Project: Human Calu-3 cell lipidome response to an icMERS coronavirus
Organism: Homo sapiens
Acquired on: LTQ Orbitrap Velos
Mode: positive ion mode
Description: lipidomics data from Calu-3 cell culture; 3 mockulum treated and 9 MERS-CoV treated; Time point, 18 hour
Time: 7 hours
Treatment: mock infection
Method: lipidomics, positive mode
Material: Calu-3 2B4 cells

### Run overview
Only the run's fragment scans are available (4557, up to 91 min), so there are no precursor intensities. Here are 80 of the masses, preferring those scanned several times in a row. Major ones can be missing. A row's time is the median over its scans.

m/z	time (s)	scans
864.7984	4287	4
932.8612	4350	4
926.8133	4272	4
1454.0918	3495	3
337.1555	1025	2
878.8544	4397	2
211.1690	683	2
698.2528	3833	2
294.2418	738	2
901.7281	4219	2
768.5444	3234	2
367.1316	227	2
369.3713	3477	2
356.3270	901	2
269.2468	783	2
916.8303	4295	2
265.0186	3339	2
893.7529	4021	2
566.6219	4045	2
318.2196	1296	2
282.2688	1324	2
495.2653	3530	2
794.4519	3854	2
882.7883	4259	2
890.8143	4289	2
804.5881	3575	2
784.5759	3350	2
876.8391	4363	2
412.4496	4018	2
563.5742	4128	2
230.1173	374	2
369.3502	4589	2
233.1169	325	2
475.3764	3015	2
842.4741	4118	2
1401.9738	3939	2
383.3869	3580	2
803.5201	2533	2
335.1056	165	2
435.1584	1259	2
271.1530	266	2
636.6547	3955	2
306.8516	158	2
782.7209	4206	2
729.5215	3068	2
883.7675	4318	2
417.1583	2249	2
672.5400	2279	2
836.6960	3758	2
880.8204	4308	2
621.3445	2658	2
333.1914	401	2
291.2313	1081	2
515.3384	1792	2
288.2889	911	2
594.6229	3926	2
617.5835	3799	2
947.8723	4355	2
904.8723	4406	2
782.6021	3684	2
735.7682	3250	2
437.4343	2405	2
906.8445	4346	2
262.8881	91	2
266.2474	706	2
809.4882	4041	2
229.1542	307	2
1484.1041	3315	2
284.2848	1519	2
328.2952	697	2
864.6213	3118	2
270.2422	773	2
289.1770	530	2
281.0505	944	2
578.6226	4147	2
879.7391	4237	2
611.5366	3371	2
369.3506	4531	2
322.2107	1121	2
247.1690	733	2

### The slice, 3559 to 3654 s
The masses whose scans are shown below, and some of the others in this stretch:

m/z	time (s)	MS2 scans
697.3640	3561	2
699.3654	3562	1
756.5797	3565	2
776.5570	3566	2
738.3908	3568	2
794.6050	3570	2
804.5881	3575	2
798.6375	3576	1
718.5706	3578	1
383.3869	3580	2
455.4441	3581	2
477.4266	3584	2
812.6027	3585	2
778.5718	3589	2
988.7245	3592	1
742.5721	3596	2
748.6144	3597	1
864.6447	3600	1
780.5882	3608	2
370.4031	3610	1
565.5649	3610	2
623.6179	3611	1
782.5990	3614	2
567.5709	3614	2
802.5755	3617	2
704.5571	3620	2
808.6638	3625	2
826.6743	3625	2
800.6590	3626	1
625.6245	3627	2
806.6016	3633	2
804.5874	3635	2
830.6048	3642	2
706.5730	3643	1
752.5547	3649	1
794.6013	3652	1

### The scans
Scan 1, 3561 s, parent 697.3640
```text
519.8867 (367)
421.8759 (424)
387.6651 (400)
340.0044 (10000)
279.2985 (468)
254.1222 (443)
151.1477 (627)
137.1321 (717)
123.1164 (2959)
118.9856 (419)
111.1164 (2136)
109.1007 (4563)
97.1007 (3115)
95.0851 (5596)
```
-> Low-mass fragments fit 151.1477 C11H19+, 137.1321 C10H17+, 123.1164 C9H15+, 111.1164 C8H15+, 109.1007 C8H13+, 97.1007 C7H13+, 95.0851 C7H11+.

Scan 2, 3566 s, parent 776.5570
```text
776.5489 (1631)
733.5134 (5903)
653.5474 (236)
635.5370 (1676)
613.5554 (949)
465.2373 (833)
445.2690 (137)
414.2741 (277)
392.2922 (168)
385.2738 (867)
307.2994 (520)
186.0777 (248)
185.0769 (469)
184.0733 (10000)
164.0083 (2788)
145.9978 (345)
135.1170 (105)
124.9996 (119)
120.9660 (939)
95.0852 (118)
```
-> Tentative composition C45H79NO7P+. This scan alone may not settle the call.
Peaks:
184.0733 C5H15NO4P+
307.2994 C21H39O+
385.2738 C25H37O3+
613.5554 C41H73O3+ (C4H6NO4P lost)
733.5134 C43H74O7P+ (C2H5N lost)
776.5489 C45H79NO7P+ (precursor)

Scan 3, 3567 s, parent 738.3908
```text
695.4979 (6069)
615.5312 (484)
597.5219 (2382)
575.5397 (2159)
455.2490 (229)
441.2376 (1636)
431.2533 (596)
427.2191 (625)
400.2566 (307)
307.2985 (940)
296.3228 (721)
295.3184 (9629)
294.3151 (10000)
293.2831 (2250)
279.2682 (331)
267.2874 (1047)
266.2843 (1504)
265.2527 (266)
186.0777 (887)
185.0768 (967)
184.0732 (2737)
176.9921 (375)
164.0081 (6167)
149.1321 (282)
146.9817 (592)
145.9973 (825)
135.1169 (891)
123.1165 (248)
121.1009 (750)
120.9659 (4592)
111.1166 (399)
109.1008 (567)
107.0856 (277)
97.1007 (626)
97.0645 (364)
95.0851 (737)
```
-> Low-mass fragments fit 135.1169 C10H15+, 121.1009 C9H13+, 109.1008 C8H13+, 97.1007 C7H13+, 95.0851 C7H11+.

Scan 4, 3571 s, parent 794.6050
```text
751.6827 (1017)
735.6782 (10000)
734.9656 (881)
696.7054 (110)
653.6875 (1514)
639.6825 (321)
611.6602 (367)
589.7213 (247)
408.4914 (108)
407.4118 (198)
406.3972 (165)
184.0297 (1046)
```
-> Composition C46H85NO7P+; not identified further. This scan alone may not settle the call. Much of the strong signal is not assigned to this ion.

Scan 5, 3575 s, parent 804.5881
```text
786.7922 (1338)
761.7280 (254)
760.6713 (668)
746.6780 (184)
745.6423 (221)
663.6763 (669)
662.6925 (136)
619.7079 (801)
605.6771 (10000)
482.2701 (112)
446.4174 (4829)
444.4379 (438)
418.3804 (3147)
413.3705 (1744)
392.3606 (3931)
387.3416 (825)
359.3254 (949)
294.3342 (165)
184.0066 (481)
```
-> Composition C47H83NO7P+; not identified further. This scan alone may not settle the call. Much of the strong signal is not assigned to this ion.

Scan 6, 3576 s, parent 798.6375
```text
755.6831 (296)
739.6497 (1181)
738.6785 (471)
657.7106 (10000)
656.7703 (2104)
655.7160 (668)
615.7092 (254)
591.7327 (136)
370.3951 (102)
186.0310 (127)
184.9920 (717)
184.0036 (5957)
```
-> Tentative composition C46H89NO7P+. This scan alone may not settle the call. Much of the strong signal is not assigned to this ion.

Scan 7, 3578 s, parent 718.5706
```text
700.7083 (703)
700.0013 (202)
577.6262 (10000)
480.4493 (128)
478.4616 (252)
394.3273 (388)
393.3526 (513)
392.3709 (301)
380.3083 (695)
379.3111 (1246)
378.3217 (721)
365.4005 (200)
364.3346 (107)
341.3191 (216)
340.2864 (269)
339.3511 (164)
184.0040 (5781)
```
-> Tentative composition C40H81NO7P+. This scan alone may not settle the call. Much of the strong signal is not assigned to this ion.

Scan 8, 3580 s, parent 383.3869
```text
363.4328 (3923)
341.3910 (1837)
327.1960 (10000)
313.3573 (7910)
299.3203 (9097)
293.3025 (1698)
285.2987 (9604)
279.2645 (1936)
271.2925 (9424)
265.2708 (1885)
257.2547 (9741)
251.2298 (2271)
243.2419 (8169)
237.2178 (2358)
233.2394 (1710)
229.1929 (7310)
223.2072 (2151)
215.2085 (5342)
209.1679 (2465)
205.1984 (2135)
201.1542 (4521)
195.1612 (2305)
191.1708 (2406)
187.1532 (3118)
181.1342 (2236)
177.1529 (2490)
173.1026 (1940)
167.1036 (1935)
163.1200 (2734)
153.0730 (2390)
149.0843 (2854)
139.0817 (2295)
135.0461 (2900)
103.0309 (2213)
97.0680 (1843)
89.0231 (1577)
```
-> Tentative composition C25H51O2+. This scan alone may not settle the call. Much of the strong signal is not assigned to this ion.

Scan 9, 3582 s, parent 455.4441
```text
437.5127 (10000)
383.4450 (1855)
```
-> Tentative composition C29H59O3+. This scan alone may not settle the call. Much of the strong signal is not assigned to this ion.

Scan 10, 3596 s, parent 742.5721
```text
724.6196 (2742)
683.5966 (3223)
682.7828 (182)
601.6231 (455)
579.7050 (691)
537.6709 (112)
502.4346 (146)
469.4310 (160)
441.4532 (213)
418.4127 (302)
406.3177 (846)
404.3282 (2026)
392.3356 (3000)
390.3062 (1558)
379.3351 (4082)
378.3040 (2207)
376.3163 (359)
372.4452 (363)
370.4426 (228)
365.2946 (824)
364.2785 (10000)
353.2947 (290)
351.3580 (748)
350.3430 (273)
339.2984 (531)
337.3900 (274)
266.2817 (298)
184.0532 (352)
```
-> Tentative composition C42H81NO7P+.

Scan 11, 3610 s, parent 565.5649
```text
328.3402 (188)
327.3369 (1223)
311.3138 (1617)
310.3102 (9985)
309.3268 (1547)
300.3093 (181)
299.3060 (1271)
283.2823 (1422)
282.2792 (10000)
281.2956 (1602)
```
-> Likely N-[2-(hexadecanoylamino)ethyl]octadecanamide, CCCCCCCCCCCCCCCCCC(=O)NCCNC(=O)CCCCCCCCCCCCCCC or a close isomer (C36H72N2O2, [M+H]+). Class: Fatty Acyls.
Peaks:
281.2956 C18H37N2+
282.2792 C18H36NO+
299.3060 C18H39N2O+
309.3268 C20H41N2+
310.3102 C20H40NO+
327.3369 C20H43N2O+

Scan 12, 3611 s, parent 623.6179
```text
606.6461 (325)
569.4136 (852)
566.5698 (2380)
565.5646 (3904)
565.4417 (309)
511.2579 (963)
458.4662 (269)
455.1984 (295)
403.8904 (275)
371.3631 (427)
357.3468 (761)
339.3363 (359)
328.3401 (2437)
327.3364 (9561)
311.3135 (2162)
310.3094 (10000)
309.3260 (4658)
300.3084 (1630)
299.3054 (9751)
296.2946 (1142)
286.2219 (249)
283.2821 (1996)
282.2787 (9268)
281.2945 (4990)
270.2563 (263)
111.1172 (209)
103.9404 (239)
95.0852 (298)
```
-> Tentative composition C38H79N4O2+. This scan alone may not settle the call.
Possible structures for C38H78N4O2 [M+H]+ (probability):
CCCCCCCCCCCCCCCC(=O)NCCNCCNCCNC(=O)CCCCCCCCCCCCCCC 0.27
other 0.73
Peaks:
281.2945 C18H37N2+
282.2787 C18H36NO+
296.2946 C19H38NO+
299.3054 C18H39N2O+
309.3260 C20H41N2+
310.3094 C20H40NO+
327.3364 C20H43N2O+
357.3468 C21H45N2O2+
371.3631 C22H47N2O2+
565.5646 C36H73N2O2+ (C2H6N2 lost)

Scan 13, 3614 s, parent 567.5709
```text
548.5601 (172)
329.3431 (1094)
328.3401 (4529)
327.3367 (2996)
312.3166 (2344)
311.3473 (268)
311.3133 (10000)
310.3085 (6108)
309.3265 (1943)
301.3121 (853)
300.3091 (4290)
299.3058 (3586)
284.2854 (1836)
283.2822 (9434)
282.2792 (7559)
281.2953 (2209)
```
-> Composition C36H73N2O2+; not identified further. The selected precursor is its M+2 isotope peak.

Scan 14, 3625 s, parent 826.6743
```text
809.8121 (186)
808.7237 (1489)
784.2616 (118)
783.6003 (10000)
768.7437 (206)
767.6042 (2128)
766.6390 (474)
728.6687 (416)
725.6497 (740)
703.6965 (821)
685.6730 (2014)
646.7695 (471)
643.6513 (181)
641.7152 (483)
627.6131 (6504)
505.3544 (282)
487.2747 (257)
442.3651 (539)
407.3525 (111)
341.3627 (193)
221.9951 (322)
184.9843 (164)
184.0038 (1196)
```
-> Tentative composition C48H92NO9+. This scan alone may not settle the call.

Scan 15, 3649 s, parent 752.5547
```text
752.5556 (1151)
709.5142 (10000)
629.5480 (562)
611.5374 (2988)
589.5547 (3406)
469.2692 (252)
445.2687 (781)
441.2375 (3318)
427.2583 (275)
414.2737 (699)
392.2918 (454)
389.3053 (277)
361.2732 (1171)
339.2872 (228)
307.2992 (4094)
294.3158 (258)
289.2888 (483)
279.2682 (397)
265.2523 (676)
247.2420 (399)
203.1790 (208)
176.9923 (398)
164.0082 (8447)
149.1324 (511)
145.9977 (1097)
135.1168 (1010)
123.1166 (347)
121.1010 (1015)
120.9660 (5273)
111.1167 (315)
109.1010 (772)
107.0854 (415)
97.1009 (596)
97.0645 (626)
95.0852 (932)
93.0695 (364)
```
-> Precursor loses C2H8NO4P to 611.5374. Low-mass fragments fit 149.1324 C11H17+, 135.1168 C10H15+, 121.1010 C9H13+, 109.1010 C8H13+, 97.1009 C7H13+, 97.0645 C6H9O+, 95.0852 C7H11+.

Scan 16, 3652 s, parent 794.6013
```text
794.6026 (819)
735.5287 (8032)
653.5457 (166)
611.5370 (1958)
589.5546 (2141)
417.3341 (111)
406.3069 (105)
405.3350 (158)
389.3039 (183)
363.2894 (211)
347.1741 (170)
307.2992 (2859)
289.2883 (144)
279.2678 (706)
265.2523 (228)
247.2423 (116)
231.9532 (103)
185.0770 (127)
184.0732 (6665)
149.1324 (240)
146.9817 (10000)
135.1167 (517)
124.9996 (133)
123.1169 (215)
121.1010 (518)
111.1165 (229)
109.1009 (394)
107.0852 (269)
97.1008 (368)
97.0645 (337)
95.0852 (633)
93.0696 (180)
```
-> Tentatively the lipid PC O-36:2 (C44H86NO7P, [M+Na]+).
Peaks:
95.0852 C7H11+
121.1010 C9H13+
135.1167 C10H15+
146.9817 C2H5NaO4P+
279.2678 C19H35O+
307.2992 C21H39O+
735.5287 C41H77NaO7P+ (C3H9N lost)
794.6026 C44H86NNaO7P+ (precursor)

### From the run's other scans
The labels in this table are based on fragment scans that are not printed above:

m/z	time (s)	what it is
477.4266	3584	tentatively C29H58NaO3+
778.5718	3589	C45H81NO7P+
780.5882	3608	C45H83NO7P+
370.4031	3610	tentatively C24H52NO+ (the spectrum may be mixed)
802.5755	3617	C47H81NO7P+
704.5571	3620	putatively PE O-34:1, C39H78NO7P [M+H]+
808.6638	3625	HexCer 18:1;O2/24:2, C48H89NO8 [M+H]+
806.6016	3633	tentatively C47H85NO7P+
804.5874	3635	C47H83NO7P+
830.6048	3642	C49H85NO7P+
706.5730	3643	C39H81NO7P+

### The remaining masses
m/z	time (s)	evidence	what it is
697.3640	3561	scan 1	unlabelled
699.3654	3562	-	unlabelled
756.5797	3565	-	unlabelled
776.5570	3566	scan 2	tentatively C45H79NO7P+
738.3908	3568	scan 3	unlabelled
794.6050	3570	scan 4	probably C46H85NO7P+ (the spectrum may be mixed)
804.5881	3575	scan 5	probably C47H83NO7P+ (the spectrum may be mixed)
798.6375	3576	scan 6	tentatively C46H89NO7P+ (the spectrum may be mixed)
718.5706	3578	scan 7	tentatively C40H81NO7P+ (the spectrum may be mixed)
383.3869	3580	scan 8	tentatively C25H51O2+ (the spectrum may be mixed)
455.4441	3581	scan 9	tentatively C29H59O3+ (the spectrum may be mixed)
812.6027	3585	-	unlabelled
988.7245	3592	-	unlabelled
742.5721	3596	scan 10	tentatively C42H81NO7P+
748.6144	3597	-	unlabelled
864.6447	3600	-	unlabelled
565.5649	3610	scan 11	likely N-[2-(hexadecanoylamino)ethyl]octadecanamide or an isomer, C36H72N2O2 [M+H]+, usually a lab contaminant
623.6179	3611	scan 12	tentatively C38H79N4O2+
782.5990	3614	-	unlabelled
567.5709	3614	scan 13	perhaps an isotope peak of C36H73N2O2+
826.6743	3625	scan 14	tentatively C48H92NO9+
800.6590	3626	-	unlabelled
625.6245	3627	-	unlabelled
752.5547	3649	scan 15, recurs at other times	unlabelled (perhaps background, or a peak's tail)
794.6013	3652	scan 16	tentatively PC O-36:2, C44H86NO7P [M+Na]+